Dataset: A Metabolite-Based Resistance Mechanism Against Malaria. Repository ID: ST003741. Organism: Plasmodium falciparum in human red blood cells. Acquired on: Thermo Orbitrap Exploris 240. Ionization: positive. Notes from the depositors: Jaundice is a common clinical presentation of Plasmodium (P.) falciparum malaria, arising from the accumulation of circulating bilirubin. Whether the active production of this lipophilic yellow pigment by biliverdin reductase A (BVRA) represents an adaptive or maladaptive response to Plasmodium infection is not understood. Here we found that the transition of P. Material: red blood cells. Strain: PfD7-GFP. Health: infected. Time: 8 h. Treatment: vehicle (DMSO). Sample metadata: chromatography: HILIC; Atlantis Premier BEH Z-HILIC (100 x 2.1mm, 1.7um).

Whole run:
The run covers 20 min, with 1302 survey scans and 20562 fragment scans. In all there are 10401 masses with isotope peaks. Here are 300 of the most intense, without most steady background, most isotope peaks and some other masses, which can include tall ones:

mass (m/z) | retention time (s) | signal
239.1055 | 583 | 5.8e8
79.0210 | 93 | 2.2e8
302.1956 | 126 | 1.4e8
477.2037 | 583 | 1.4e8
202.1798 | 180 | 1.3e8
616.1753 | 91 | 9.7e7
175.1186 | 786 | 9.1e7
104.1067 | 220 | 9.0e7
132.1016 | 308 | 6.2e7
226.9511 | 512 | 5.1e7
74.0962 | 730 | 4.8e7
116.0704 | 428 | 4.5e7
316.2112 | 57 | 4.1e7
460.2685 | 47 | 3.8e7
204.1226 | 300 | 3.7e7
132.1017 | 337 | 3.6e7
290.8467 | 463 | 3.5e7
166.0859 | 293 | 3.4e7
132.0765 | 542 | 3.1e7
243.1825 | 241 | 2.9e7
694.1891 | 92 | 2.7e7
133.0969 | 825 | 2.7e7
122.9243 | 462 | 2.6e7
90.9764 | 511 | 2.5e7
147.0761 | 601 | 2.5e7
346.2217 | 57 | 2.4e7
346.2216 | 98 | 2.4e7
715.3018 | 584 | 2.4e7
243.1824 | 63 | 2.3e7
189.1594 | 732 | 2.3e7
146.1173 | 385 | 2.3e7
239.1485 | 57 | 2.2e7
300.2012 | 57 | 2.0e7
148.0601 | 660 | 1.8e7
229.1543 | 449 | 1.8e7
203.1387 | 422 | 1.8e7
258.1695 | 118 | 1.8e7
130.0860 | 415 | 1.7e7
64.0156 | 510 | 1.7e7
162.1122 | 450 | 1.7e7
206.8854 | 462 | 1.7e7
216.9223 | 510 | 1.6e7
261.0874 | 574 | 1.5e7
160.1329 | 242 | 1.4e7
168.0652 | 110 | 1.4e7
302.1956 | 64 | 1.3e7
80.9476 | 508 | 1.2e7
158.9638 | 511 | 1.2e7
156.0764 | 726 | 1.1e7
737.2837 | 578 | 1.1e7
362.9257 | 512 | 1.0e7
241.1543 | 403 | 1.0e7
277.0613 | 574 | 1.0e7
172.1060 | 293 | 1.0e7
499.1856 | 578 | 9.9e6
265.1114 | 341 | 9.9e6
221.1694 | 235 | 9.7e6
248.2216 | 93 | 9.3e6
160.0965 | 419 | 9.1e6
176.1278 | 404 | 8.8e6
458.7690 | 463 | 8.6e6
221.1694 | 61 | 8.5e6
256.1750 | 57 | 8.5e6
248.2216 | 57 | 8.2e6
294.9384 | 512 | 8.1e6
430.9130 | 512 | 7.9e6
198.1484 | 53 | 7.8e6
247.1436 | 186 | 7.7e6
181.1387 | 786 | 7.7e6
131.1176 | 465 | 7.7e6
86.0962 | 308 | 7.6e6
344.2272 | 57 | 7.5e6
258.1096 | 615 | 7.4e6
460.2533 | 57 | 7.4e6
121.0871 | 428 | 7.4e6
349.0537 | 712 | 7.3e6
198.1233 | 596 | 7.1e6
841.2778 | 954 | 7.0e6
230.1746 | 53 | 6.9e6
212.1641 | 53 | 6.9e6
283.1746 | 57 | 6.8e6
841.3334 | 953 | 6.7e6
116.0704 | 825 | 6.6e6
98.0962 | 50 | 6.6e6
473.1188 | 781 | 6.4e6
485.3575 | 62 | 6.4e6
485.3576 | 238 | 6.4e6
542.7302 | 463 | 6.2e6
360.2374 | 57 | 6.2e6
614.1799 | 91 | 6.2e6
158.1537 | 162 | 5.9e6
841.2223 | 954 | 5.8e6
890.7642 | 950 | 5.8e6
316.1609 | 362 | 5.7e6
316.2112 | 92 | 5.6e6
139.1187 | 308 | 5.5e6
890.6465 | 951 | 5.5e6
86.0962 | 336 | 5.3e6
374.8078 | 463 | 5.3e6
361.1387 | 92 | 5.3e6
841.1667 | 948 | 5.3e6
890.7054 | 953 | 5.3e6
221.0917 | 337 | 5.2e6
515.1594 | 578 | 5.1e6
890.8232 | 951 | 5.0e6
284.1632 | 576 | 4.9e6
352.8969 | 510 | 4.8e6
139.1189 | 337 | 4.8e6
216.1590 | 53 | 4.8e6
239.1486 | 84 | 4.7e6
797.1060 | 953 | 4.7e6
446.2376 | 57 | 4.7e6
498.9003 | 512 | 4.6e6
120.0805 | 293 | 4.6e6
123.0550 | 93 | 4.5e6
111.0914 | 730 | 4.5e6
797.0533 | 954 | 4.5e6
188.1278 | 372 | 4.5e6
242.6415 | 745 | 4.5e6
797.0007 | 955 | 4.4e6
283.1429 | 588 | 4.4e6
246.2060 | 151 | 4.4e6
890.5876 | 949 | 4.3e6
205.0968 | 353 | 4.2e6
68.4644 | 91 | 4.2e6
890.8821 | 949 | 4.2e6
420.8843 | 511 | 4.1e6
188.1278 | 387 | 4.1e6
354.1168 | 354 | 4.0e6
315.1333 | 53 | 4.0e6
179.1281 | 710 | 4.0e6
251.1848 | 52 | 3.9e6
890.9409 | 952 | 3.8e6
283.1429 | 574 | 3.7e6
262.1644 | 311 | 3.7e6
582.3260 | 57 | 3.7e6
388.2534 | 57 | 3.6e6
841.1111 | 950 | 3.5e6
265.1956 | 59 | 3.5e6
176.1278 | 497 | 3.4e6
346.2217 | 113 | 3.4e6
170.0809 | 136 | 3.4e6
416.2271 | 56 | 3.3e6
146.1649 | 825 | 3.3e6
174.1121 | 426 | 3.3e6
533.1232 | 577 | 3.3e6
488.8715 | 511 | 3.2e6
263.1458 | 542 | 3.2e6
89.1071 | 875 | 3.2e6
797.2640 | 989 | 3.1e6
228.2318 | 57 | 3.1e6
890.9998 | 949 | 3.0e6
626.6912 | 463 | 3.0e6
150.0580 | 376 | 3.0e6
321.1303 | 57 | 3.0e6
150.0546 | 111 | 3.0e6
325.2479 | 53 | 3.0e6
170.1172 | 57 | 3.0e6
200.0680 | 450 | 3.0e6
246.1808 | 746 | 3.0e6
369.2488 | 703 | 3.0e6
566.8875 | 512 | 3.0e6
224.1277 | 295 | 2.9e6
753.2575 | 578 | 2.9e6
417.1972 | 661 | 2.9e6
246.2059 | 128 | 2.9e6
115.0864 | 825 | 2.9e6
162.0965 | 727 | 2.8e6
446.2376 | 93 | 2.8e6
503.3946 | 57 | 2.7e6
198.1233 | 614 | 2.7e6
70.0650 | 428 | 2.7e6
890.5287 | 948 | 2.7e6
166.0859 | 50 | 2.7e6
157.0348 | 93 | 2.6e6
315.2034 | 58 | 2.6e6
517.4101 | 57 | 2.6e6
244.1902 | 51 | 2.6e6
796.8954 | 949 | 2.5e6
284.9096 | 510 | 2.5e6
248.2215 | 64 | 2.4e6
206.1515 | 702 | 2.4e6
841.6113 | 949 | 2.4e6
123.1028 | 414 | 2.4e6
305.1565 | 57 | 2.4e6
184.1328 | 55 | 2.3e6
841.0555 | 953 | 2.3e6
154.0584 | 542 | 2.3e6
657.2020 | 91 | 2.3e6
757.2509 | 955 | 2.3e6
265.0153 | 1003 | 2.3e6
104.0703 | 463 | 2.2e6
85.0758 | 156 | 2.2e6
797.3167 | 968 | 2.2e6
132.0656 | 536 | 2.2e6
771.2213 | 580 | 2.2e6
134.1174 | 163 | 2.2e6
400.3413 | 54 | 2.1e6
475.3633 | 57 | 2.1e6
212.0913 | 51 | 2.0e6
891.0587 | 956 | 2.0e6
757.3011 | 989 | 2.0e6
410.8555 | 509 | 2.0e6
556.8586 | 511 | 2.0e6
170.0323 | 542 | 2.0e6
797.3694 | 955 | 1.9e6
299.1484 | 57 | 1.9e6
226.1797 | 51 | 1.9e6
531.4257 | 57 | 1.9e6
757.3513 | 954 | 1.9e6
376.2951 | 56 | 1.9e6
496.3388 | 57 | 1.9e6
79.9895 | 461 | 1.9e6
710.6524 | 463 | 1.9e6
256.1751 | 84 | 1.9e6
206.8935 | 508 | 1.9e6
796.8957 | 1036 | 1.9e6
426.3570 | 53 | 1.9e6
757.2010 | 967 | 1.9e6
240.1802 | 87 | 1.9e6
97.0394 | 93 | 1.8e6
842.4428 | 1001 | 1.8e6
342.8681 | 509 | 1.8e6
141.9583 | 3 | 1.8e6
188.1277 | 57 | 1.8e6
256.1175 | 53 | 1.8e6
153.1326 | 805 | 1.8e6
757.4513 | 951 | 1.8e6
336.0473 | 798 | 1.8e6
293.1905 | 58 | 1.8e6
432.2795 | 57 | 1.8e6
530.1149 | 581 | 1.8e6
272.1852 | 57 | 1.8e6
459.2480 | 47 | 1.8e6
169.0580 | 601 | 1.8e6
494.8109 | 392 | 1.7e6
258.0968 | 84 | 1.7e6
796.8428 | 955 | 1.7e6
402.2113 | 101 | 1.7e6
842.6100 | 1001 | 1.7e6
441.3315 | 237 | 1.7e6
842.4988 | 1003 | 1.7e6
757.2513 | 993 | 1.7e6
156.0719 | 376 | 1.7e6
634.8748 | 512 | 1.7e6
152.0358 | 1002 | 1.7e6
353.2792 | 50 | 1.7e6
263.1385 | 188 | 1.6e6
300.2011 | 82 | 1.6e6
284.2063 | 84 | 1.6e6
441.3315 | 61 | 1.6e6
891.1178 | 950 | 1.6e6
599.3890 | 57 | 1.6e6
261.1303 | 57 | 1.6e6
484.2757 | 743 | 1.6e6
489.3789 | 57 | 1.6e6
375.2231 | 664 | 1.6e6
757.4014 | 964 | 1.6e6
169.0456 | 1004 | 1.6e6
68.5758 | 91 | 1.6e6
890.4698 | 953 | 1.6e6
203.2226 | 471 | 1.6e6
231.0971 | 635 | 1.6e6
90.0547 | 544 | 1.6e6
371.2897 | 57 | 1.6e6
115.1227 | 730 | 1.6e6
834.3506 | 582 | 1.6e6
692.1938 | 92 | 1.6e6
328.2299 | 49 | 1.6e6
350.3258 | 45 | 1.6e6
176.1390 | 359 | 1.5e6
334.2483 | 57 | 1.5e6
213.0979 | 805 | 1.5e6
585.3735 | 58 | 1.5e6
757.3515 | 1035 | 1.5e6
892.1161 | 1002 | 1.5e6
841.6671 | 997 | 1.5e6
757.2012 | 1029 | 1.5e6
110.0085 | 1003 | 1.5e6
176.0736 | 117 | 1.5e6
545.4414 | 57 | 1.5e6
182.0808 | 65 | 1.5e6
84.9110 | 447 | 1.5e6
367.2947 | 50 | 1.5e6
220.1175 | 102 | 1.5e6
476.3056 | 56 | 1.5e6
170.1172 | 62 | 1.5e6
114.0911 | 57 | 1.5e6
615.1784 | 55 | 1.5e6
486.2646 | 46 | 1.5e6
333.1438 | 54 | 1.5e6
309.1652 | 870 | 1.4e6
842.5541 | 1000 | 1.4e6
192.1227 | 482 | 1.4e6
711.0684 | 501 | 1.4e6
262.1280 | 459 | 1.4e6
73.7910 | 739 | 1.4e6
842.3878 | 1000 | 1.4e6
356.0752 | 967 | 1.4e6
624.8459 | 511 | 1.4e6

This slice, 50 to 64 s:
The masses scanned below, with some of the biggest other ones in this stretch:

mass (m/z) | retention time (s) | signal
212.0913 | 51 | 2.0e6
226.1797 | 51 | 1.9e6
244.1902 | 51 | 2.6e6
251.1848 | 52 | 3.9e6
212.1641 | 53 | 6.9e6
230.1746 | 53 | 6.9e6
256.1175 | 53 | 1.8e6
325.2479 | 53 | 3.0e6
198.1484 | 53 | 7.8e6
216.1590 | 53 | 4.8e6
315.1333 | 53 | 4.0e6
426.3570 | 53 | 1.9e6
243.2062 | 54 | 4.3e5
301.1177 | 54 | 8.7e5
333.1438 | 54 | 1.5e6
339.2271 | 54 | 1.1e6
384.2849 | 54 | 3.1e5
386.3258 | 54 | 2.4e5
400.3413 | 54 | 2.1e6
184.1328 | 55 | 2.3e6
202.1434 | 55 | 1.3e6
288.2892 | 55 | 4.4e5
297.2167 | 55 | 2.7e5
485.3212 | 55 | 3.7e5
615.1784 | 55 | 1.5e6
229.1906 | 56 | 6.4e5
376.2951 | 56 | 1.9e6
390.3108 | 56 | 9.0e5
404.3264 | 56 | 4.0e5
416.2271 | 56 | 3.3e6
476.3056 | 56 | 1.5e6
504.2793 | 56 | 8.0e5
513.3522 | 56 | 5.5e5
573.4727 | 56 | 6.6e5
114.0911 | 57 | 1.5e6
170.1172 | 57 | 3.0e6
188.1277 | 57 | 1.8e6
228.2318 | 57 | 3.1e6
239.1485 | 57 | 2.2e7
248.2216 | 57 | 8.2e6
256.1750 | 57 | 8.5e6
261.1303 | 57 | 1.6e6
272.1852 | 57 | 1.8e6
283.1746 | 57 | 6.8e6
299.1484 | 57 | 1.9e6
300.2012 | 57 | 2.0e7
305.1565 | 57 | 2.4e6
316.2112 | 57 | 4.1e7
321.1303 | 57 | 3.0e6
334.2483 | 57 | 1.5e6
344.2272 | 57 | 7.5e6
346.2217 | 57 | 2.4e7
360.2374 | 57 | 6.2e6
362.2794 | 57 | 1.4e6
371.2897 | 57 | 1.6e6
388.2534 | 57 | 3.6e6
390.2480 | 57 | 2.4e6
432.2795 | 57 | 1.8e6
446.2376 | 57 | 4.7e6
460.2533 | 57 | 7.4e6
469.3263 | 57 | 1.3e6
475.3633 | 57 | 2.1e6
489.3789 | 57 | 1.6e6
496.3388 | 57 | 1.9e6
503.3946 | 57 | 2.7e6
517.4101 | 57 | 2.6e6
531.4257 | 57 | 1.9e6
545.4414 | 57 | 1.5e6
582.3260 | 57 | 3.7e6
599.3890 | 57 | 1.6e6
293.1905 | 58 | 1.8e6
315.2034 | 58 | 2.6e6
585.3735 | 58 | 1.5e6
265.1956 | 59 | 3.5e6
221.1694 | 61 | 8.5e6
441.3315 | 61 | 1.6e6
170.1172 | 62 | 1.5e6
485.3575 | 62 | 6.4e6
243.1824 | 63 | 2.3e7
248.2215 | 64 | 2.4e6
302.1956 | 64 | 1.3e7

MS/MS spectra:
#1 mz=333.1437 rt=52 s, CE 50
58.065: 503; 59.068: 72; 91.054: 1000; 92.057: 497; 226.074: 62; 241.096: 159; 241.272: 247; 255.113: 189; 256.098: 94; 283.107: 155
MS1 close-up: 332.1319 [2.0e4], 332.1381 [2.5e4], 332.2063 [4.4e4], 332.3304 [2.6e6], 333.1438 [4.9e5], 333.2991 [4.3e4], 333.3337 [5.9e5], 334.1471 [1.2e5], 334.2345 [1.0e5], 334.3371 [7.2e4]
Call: The ion is C17H21N2O5+. This ion alone may not settle the call.
Peaks: 283.107 C16H15N2O3+ | 255.113 C15H15N2O2+ (loss of C2H6O3) | 241.096 C14H13N2O2+ (loss of C3H8O3) | 91.054 C7H7+ | 58.065 C3H8N+

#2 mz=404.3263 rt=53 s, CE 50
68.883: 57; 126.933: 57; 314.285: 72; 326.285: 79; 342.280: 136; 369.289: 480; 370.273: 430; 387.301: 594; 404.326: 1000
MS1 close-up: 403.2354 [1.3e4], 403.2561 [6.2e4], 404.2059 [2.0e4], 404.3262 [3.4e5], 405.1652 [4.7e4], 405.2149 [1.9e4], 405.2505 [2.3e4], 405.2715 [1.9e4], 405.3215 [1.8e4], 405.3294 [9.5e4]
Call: The ion is C24H42N3O2+.
Peaks: 404.326 C24H42N3O2+ precursor | 387.301 C24H39N2O2+ (loss of NH3) | 369.289 C24H37N2O+ (loss of H2O + NH3) | 326.285 C23H36N+ (loss of CH6N2O2)

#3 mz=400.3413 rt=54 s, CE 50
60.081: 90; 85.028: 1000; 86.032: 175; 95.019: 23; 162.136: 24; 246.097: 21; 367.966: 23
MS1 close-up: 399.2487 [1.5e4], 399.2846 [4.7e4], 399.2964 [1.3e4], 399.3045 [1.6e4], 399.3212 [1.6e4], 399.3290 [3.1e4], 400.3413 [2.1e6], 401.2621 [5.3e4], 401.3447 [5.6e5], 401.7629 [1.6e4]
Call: The ion is C23H46NO4+. Likely class: Fatty Acyls.
Peaks: 85.028 C4H5O2+ | 60.081 C3H10N+

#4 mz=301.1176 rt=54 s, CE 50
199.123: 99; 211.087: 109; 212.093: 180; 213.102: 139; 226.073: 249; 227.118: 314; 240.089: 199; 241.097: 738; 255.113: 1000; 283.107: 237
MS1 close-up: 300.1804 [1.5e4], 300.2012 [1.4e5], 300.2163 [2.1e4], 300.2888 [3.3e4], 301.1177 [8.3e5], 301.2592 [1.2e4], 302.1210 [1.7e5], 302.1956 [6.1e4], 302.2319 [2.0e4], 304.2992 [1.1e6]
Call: The ion is C16H17N2O4+.
Peaks: 283.107 C16H15N2O3+ (loss of H2O) | 255.113 C15H15N2O2+ (loss of CH2O2) | 241.097 C14H13N2O2+ (loss of C2H4O2) | 240.089 C14H12N2O2+• | 227.118 C14H15N2O+ (loss of C2H2O3) | 226.073 C13H10N2O2+• | 213.102 C13H13N2O+ (loss of C3H4O3) | 211.087 C13H11N2O+ (loss of C3H6O3) | 199.123 C13H15N2+

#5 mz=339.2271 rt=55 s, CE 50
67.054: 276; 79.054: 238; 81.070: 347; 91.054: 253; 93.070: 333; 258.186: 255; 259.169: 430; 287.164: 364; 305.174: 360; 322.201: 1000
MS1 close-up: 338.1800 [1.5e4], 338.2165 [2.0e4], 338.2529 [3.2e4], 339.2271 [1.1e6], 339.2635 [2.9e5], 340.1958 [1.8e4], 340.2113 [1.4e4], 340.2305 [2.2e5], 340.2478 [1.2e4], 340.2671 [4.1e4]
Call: The ion is C18H31N2O4+.
Peaks: 322.201 C18H28NO4+ (loss of NH3) | 259.169 C17H23O2+ | 93.070 C7H9+ | 91.054 C7H7+ | 81.070 C6H9+ | 79.054 C6H7+ | 67.054 C5H7+

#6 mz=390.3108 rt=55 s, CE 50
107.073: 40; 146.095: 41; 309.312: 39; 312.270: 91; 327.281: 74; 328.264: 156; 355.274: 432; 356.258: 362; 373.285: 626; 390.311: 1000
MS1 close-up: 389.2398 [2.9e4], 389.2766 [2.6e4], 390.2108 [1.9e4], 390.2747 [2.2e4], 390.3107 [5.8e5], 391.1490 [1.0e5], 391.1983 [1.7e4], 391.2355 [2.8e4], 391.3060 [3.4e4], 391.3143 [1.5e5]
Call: The ion is C23H40N3O2+. Likely class: Pyridines and derivatives.
Peaks: 390.311 C23H40N3O2+ precursor | 373.285 C23H37N2O2+ (loss of NH3) | 355.274 C23H35N2O+ (loss of H2O + NH3)

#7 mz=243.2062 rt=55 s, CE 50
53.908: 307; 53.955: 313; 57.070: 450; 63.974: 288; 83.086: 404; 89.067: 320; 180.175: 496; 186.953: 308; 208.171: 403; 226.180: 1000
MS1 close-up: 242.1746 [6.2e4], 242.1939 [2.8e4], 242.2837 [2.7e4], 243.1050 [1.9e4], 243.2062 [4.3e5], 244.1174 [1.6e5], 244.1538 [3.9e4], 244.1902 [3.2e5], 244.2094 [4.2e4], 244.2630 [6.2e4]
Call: Tentative composition C13H27N2O2+.
Peaks: 226.180 C13H24NO2+ (loss of NH3) | 180.175 C12H22N+ (loss of CH5NO2) | 83.086 C6H11+ | 57.070 C4H9+

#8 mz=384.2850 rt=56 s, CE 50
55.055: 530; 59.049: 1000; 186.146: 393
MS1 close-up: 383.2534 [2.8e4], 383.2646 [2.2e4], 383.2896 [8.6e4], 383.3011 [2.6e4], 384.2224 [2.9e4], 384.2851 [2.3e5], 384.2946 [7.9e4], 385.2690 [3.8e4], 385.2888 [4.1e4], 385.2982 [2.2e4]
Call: The ion is C20H38N3O4+. This ion alone may not settle the call.
Peaks: 59.049 C3H7O+ | 55.055 C4H7+

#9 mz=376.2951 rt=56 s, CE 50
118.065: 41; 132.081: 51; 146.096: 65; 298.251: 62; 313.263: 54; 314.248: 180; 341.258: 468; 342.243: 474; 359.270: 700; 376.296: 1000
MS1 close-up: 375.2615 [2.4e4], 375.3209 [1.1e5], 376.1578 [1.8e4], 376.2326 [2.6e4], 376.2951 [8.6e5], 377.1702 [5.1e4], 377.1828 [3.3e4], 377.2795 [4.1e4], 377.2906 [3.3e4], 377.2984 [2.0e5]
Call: C22H38N3O2+; most likely C22H37N3O2 as [M+H]+. No structure assigned.
Peaks: 376.296 C22H38N3O2+ precursor | 359.270 C22H35N2O2+ (loss of NH3) | 341.258 C22H33N2O+ (loss of H2O + NH3) | 314.248 C21H32NO+ (loss of CH6N2O) | 313.263 C21H33N2+ (loss of CH5NO2) | 146.096 C10H12N+ | 132.081 C9H10N+ | 118.065 C8H8N+

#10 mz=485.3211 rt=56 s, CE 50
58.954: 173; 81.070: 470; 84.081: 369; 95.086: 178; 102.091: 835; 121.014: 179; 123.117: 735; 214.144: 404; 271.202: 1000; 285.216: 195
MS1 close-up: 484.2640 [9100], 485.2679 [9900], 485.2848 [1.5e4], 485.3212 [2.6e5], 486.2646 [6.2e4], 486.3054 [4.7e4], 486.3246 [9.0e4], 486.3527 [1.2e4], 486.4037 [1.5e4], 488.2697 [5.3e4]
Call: Fragments with one fitting formula: 102.091 C5H12NO+, 84.081 C5H10N+, 81.070 C6H9+. Possible markers: 84.081 (lysine or pipecolate immonium).

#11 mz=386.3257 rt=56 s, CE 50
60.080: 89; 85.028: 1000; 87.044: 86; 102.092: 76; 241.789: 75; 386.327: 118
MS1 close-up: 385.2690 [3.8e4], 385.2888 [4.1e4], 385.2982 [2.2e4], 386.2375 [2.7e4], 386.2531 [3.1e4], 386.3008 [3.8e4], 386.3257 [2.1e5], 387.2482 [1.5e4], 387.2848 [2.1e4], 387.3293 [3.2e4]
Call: The ion is C22H44NO4+. Likely class: Fatty Acyls.
Peaks: 386.327 C22H44NO4+ precursor | 87.044 C4H7O2+ | 85.028 C4H5O2+ | 60.080 C3H10N+

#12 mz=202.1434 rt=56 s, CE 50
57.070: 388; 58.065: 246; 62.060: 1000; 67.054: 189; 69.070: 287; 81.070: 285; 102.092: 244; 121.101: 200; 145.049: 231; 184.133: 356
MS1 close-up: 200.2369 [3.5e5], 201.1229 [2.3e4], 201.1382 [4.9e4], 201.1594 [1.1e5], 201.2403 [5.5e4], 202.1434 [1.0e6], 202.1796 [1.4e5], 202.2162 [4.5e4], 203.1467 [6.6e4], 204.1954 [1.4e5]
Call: Tentative composition C10H20NO3+.
Peaks: 184.133 C10H18NO2+ (loss of H2O) | 121.101 C9H13+ | 102.092 C5H12NO+ | 81.070 C6H9+ | 69.070 C5H9+ | 67.054 C5H7+ | 62.060 C2H8NO+ | 58.065 C3H8N+ | 57.070 C4H9+

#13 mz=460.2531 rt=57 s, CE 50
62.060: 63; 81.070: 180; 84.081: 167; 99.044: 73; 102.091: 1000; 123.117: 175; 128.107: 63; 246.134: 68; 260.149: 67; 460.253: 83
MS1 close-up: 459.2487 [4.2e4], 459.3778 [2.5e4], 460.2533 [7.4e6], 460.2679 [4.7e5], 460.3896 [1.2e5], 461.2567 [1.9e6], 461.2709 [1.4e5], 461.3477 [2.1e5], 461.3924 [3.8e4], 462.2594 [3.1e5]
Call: The ion is best explained as C22H38NO9+.
Peaks: 460.253 C22H38NO9+ precursor | 260.149 C12H22NO5+ | 246.134 C11H20NO5+ | 123.117 C9H15+ | 99.044 C5H7O2+ | 81.070 C6H9+

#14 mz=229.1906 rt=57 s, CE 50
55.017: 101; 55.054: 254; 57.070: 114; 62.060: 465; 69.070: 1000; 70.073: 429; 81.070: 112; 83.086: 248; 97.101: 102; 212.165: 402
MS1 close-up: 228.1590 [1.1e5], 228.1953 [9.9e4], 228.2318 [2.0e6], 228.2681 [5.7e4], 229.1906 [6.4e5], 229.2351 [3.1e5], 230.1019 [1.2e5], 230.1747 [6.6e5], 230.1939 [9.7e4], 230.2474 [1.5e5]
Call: Tentative composition C12H25N2O2+.
Peaks: 212.165 C12H22NO2+ (loss of NH3) | 97.101 C7H13+ | 83.086 C6H11+ | 81.070 C6H9+ | 69.070 C5H9+ | 62.060 C2H8NO+ | 57.070 C4H9+ | 55.054 C4H7+ | 55.017 C3H3O+

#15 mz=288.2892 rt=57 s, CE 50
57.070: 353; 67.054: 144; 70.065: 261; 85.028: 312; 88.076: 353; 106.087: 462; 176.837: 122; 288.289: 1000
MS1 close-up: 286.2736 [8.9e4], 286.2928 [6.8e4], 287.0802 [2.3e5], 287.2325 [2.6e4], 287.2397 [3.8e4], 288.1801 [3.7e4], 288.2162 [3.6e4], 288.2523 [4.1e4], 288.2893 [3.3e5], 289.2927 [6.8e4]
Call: The ion is C17H38NO2+.
Peaks: 288.289 C17H38NO2+ precursor | 67.054 C5H7+ | 57.070 C4H9+

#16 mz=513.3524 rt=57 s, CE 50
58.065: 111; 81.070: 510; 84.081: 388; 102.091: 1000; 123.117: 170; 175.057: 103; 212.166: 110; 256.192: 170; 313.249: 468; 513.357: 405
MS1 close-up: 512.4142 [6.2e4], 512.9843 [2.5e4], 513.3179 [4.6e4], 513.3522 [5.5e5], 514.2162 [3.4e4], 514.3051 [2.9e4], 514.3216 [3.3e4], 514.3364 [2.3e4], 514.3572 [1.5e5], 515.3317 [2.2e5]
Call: Tentative formulas, best first: C27H49N2O7+ 0.83. Under C27H49N2O7+: assigned product ions: 313.249 C17H33N2O3+, 123.117 C9H15+, 102.091 C5H12NO+, 84.081 C5H10N+, 81.070 C6H9+, 58.065 C3H8N+.

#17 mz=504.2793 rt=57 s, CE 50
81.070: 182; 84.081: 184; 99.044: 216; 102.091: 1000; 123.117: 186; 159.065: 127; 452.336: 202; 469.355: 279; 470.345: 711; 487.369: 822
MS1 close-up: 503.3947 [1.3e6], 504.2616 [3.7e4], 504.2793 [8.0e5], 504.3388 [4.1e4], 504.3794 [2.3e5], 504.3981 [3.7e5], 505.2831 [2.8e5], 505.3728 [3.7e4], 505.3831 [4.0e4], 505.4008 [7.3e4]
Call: Fragments with one fitting formula: 159.065 C7H11O4+, 123.117 C9H15+, 102.091 C5H12NO+, 99.044 C5H7O2+, 84.081 C5H10N+, 81.070 C6H9+. Possible markers: 84.081 (lysine or pipecolate immonium).

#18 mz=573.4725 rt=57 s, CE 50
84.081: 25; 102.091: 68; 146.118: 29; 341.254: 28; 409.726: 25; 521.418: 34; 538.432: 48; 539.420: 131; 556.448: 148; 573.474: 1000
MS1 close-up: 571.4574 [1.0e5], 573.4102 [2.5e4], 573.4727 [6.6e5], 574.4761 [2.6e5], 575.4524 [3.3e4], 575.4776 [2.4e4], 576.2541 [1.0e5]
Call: Tentative formulas, best first: C34H61N4O3+ 0.86. Under C34H61N4O3+: assigned product ions: 556.448 C34H58N3O3+, 341.254 C17H33N4O3+, 146.118 C7H16NO2+, 102.091 C5H12NO+, 84.081 C5H10N+.

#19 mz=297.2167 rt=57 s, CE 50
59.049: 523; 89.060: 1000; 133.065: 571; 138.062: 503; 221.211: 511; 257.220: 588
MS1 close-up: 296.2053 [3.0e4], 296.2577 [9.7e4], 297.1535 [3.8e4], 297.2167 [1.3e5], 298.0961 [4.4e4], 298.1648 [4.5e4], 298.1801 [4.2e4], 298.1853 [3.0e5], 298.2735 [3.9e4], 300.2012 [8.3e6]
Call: C16H29N2O3+; most likely C16H28N2O3 as [M+H]+. No structure assigned.
Peaks: 133.065 C9H9O+ | 59.049 C3H7O+

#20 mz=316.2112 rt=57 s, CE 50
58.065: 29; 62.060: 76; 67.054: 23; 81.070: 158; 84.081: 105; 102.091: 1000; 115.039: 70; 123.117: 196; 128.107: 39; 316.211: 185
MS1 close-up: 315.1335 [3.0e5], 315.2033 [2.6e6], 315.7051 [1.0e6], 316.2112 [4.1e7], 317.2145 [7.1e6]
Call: C16H30NO5+; most likely C16H29NO5 as [M+H]+. No structure assigned. Likely class: Fatty Acyls.
Peaks: 316.211 C16H30NO5+ precursor | 123.117 C9H15+ | 115.039 C5H7O3+ | 102.091 C5H12NO+ | 84.081 C5H10N+ | 81.070 C6H9+ | 62.060 C2H8NO+
Chance of each structure for C16H29NO5 [M+H]+: COC(=O)CCC(=O)OCCN1C(C)(C)CC(O)CC1(C)C, p=0.11 | CC1(C)CC(OC(=O)CCCC(=O)O)CC(C)(C)N1CCO (in silico), p=0.03 | COC(=O)CCC(=O)OC1CC(C)(C)N(CCO)C(C)(C)C1 (in silico), p=0.03 | not listed, p=0.83

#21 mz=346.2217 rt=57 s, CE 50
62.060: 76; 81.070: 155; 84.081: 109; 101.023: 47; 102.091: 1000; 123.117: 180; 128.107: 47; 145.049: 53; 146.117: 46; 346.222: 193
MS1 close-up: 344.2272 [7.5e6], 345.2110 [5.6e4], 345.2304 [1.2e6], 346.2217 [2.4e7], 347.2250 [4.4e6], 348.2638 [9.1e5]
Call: The ion is C17H32NO6+.
Peaks: 346.222 C17H32NO6+ precursor | 146.117 C7H16NO2+ | 145.049 C6H9O4+ | 128.107 C7H14NO+ | 123.117 C9H15+ | 102.091 C5H12NO+ | 101.023 C4H5O3+ | 84.081 C5H10N+ | 81.070 C6H9+ | 62.060 C2H8NO+

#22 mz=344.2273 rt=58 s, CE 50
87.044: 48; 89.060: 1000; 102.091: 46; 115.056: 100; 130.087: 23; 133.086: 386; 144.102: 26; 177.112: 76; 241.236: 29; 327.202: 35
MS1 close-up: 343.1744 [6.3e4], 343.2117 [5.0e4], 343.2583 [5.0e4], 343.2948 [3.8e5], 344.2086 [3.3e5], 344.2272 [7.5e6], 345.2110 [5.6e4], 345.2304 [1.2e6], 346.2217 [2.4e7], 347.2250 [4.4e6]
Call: heptaethylene glycol, OCCOCCOCCOCCOCCOCCOCCO; C14H30O8, [M+NH4]+. No standard was run.
Peaks: 177.112 C8H17O4+ from *CCOCCOCCOCCO | 133.086 C6H13O3+ from *CCOCCOCCO | 89.060 C4H9O2+ from *CCOCCO | 87.044 C4H7O2+
Chance of each structure for C14H30O8 [M+NH4]+: heptaethylene glycol, OCCOCCOCCOCCOCCOCCOCCO, p=0.93 | not listed, p=0.07

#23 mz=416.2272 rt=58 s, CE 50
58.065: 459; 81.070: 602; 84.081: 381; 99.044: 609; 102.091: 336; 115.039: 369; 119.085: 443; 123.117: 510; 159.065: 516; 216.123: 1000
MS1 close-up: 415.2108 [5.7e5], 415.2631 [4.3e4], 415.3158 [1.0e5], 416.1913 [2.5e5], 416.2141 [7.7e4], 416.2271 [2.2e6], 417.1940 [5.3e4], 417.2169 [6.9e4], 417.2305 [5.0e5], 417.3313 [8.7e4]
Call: C20H34NO8+; most likely C20H33NO8 as [M+H]+. No structure assigned.
Peaks: 216.123 C10H18NO4+ | 159.065 C7H11O4+ | 123.117 C9H15+ | 119.085 C9H11+ | 115.039 C5H7O3+ | 102.091 C5H12NO+ | 99.044 C5H7O2+ | 84.081 C5H10N+ | 81.070 C6H9+ | 58.065 C3H8N+
Chance of each structure for C20H33NO8 [M+H]+: COC(=O)CCC(=O)OCCN1C(C)(C)CC(OC(=O)CCC(=O)O)CC1(C)C (in silico), p=0.18 | not listed, p=0.82

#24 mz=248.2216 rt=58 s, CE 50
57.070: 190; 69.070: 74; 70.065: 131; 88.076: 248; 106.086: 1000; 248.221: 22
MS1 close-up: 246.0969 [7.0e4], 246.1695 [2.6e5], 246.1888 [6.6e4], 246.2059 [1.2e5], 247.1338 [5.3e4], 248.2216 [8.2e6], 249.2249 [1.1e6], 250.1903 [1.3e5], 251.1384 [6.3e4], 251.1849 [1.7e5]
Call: The ion is C13H30NO3+. Likely class: Organonitrogen compounds.
Peaks: 248.221 C13H30NO3+ precursor | 106.086 C4H12NO2+ | 88.076 C4H10NO+ | 70.065 C4H8N+ | 69.070 C5H9+ | 57.070 C4H9+

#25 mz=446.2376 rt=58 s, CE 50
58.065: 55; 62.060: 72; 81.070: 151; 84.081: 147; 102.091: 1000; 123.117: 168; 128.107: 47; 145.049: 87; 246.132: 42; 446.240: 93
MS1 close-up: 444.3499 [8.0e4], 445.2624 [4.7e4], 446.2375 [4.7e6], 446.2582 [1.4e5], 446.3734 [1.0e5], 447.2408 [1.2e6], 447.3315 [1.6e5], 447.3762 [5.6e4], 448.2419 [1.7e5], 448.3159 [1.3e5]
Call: Tentative composition C21H36NO9+.
Peaks: 446.240 C21H36NO9+ precursor | 145.049 C6H9O4+ | 128.107 C7H14NO+ | 123.117 C9H15+ | 102.091 C5H12NO+ | 84.081 C5H10N+ | 81.070 C6H9+ | 62.060 C2H8NO+ | 58.065 C3H8N+

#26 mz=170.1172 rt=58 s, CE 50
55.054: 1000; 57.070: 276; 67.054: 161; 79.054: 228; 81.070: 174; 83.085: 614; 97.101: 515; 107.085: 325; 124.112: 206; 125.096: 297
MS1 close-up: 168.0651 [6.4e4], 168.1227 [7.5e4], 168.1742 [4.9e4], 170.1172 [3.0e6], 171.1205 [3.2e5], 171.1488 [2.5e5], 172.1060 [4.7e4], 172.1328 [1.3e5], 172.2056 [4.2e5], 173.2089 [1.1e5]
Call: The ion is C9H16NO2+.
Peaks: 125.096 C8H13O+ (loss of CH3NO) | 124.112 C8H14N+ (loss of CH2O2) | 107.085 C8H11+ (loss of CH5NO2) | 97.101 C7H13+ (loss of C2H3NO2) | 83.085 C6H11+ (loss of C3H5NO2) | 81.070 C6H9+ (loss of C3H7NO2) | 79.054 C6H7+ (loss of C3H9NO2) | 67.054 C5H7+ | 57.070 C4H9+ | 55.054 C4H7+

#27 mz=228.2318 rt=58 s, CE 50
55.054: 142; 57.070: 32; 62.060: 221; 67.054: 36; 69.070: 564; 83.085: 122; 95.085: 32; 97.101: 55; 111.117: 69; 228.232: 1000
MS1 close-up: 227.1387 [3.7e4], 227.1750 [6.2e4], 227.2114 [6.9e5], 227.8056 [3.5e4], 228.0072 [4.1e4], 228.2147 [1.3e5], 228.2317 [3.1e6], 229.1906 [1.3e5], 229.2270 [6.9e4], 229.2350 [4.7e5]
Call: C14H30NO+; most likely C14H29NO as [M+H]+. No structure assigned.
Peaks: 228.232 C14H30NO+ precursor | 111.117 C8H15+ | 97.101 C7H13+ | 95.085 C7H11+ | 83.085 C6H11+ | 69.070 C5H9+ | 67.054 C5H7+ | 62.060 C2H8NO+ | 57.070 C4H9+ | 55.054 C4H7+

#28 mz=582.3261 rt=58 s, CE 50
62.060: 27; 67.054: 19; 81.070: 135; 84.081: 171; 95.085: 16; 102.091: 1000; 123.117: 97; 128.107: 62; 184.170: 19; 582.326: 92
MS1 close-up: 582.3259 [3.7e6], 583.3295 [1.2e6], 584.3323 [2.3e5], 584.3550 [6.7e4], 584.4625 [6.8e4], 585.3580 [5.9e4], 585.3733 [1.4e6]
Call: Formula only (level 4): ion C30H48NO10+; adduct uncertain.
Peaks: 582.326 C30H48NO10+ precursor | 123.117 C9H15+ | 81.070 C6H9+

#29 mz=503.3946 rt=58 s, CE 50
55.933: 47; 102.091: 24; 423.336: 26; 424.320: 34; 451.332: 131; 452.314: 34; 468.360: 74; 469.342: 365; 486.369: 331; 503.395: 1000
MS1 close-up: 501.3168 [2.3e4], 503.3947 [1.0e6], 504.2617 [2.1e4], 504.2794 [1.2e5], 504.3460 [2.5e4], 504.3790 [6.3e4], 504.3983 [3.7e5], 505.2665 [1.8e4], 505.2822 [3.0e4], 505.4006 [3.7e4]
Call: The ion is C29H51N4O3+.

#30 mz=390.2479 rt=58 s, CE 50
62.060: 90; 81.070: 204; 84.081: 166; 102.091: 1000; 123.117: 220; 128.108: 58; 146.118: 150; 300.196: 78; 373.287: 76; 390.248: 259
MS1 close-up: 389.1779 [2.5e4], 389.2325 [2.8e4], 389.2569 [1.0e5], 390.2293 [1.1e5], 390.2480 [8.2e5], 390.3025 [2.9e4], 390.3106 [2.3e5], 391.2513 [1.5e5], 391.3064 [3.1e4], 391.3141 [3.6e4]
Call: Tentative composition C19H36NO7+.
Peaks: 390.248 C19H36NO7+ precursor | 300.196 C19H26NO2+ | 146.118 C7H16NO2+ | 128.108 C7H14NO+ | 123.117 C9H15+ | 102.091 C5H12NO+ | 84.081 C5H10N+ | 81.070 C6H9+ | 62.060 C2H8NO+

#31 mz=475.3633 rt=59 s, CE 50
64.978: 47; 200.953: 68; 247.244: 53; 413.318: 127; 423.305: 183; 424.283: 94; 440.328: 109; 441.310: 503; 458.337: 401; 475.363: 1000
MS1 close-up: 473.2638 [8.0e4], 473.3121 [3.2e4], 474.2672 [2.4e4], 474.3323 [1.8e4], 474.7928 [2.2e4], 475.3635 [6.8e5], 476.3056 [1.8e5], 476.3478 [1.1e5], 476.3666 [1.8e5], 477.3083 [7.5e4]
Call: Tentative composition C27H47N4O3+.

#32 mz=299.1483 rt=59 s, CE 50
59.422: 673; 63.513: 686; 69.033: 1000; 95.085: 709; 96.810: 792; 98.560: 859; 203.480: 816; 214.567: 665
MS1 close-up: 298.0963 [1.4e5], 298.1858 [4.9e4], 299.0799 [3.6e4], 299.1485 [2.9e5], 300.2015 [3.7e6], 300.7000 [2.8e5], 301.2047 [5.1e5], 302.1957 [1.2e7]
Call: The ion is C15H23O6+. This ion alone may not settle the call. Much of the strong signal is not assigned to this ion.

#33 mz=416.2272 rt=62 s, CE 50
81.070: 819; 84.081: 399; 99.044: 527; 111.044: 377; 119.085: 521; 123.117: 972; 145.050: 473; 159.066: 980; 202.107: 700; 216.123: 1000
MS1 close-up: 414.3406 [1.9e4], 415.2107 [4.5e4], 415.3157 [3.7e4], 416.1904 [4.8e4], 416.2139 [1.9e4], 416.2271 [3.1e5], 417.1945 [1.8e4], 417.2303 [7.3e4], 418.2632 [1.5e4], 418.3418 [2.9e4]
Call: C20H34NO8+; most likely C20H33NO8 as [M+H]+. No structure assigned.
Peaks: 216.123 C10H18NO4+ | 202.107 C9H16NO4+ | 159.066 C7H11O4+ | 145.050 C6H9O4+ | 123.117 C9H15+ | 119.085 C9H11+ | 111.044 C6H7O2+ | 99.044 C5H7O2+ | 84.081 C5H10N+ | 81.070 C6H9+
Chance of each structure for C20H33NO8 [M+H]+: COC(=O)CCC(=O)OCCN1C(C)(C)CC(OC(=O)CCC(=O)O)CC1(C)C (in silico), p=0.18 | not listed, p=0.82

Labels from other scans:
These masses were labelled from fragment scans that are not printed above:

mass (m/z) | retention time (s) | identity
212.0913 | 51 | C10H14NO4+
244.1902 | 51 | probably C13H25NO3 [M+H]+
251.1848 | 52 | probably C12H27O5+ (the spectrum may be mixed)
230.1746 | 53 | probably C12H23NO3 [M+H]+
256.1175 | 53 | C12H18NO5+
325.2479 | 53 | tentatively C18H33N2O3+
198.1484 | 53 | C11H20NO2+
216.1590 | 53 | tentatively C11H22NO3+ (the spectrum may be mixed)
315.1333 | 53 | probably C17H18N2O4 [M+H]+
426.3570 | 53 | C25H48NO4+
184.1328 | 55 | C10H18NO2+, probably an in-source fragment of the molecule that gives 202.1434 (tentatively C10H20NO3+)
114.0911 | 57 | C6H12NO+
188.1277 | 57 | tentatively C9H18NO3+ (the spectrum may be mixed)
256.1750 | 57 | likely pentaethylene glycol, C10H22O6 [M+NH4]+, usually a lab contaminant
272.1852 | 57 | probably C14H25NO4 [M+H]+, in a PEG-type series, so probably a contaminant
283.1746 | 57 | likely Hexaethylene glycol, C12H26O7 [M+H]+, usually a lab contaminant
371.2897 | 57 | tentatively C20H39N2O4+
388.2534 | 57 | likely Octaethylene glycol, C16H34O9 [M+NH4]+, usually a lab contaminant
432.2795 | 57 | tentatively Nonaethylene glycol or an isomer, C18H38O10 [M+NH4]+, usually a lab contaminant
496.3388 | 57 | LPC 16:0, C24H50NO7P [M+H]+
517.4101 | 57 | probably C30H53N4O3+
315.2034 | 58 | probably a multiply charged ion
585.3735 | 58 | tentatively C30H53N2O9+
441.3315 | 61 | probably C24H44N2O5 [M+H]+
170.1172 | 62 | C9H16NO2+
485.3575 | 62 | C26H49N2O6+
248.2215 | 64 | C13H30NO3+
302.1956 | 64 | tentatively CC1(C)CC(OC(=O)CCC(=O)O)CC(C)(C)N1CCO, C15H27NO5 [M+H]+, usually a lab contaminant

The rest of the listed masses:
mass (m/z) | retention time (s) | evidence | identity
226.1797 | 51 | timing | probably [M+H-H2O]+ of the molecule that gives 244.1902 (C13H25NO3)
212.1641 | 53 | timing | probably [M+H-H2O]+ of the molecule that gives 230.1746 (C12H23NO3)
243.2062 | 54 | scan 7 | tentatively C13H27N2O2+
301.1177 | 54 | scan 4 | C16H17N2O4+
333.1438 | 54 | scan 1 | probably C17H21N2O5+
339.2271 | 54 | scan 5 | C18H31N2O4+
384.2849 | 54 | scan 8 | probably C20H38N3O4+
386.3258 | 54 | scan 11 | C22H44NO4+
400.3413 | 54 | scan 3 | C23H46NO4+
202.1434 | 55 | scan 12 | tentatively C10H20NO3+
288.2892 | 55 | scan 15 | C17H38NO2+
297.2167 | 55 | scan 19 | probably C16H28N2O3 [M+H]+
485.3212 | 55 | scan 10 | unknown
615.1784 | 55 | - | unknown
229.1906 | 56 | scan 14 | tentatively C12H25N2O2+
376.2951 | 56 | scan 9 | probably C22H37N3O2 [M+H]+
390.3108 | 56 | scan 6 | C23H40N3O2+
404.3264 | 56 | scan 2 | C24H42N3O2+
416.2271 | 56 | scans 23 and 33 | probably C20H33NO8 [M+H]+
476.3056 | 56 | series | likely a PEG-type polymer or detergent, one of a series 44.026 Da apart in neutral mass
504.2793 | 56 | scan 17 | unknown
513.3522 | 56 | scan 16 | unknown
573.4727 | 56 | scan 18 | unknown
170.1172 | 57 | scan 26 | C9H16NO2+
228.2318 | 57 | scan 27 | probably C14H29NO [M+H]+
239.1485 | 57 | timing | probably [M+H]+ of the molecule that gives 256.1750 (likely pentaethylene glycol), usually a lab contaminant
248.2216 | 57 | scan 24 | C13H30NO3+
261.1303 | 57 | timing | probably [M+Na]+ of the molecule that gives 256.1750 (likely pentaethylene glycol), usually a lab contaminant
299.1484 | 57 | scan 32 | probably C15H23O6+ (the spectrum may be mixed)
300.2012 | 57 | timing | probably [M+NH4]+ of the molecule that gives 283.1746 (likely Hexaethylene glycol), usually a lab contaminant
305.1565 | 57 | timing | probably [M+Na]+ of the molecule that gives 283.1746 (likely Hexaethylene glycol), usually a lab contaminant
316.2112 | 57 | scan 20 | probably C16H29NO5 [M+H]+, in a PEG-type series, so probably a contaminant
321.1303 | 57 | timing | probably [M+K]+ of the molecule that gives 283.1746 (likely Hexaethylene glycol), usually a lab contaminant
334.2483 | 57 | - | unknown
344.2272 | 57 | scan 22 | heptaethylene glycol, C14H30O8 [M+NH4]+, usually a lab contaminant
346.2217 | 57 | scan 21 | C17H32NO6+
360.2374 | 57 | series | likely a PEG-type polymer or detergent, one of a series 44.026 Da apart in neutral mass
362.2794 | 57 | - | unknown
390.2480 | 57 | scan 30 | tentatively C19H36NO7+
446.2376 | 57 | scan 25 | tentatively C21H36NO9+
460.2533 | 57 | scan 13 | C22H38NO9+
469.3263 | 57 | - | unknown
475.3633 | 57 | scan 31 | tentatively C27H47N4O3+
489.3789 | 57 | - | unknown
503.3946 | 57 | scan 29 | probably C29H51N4O3+
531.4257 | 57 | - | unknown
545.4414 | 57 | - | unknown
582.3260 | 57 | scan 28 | C30H48NO10+
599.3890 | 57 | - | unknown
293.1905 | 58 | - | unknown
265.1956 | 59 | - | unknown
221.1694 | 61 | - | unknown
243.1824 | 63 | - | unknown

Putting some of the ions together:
- At 51 s, 2 masses probably come from one molecule, C13H25NO3: 244.1902 [M+H]+ and 226.1797 [M+H-H2O]+.
- At 53 s, 2 masses probably come from one molecule, C12H23NO3: 230.1746 [M+H]+ and 212.1641 [M+H-H2O]+.
- At 57 s, 3 masses probably come from one molecule, likely pentaethylene glycol (C10H22O6), usually a lab contaminant: 256.1750 [M+NH4]+, 239.1485 [M+H]+ and 261.1303 [M+Na]+.
- At 57 s, 4 masses probably come from one molecule, likely Hexaethylene glycol (C12H26O7), usually a lab contaminant: 283.1746 [M+H]+, 305.1565 [M+Na]+, 300.2012 [M+NH4]+ and 321.1303 [M+K]+.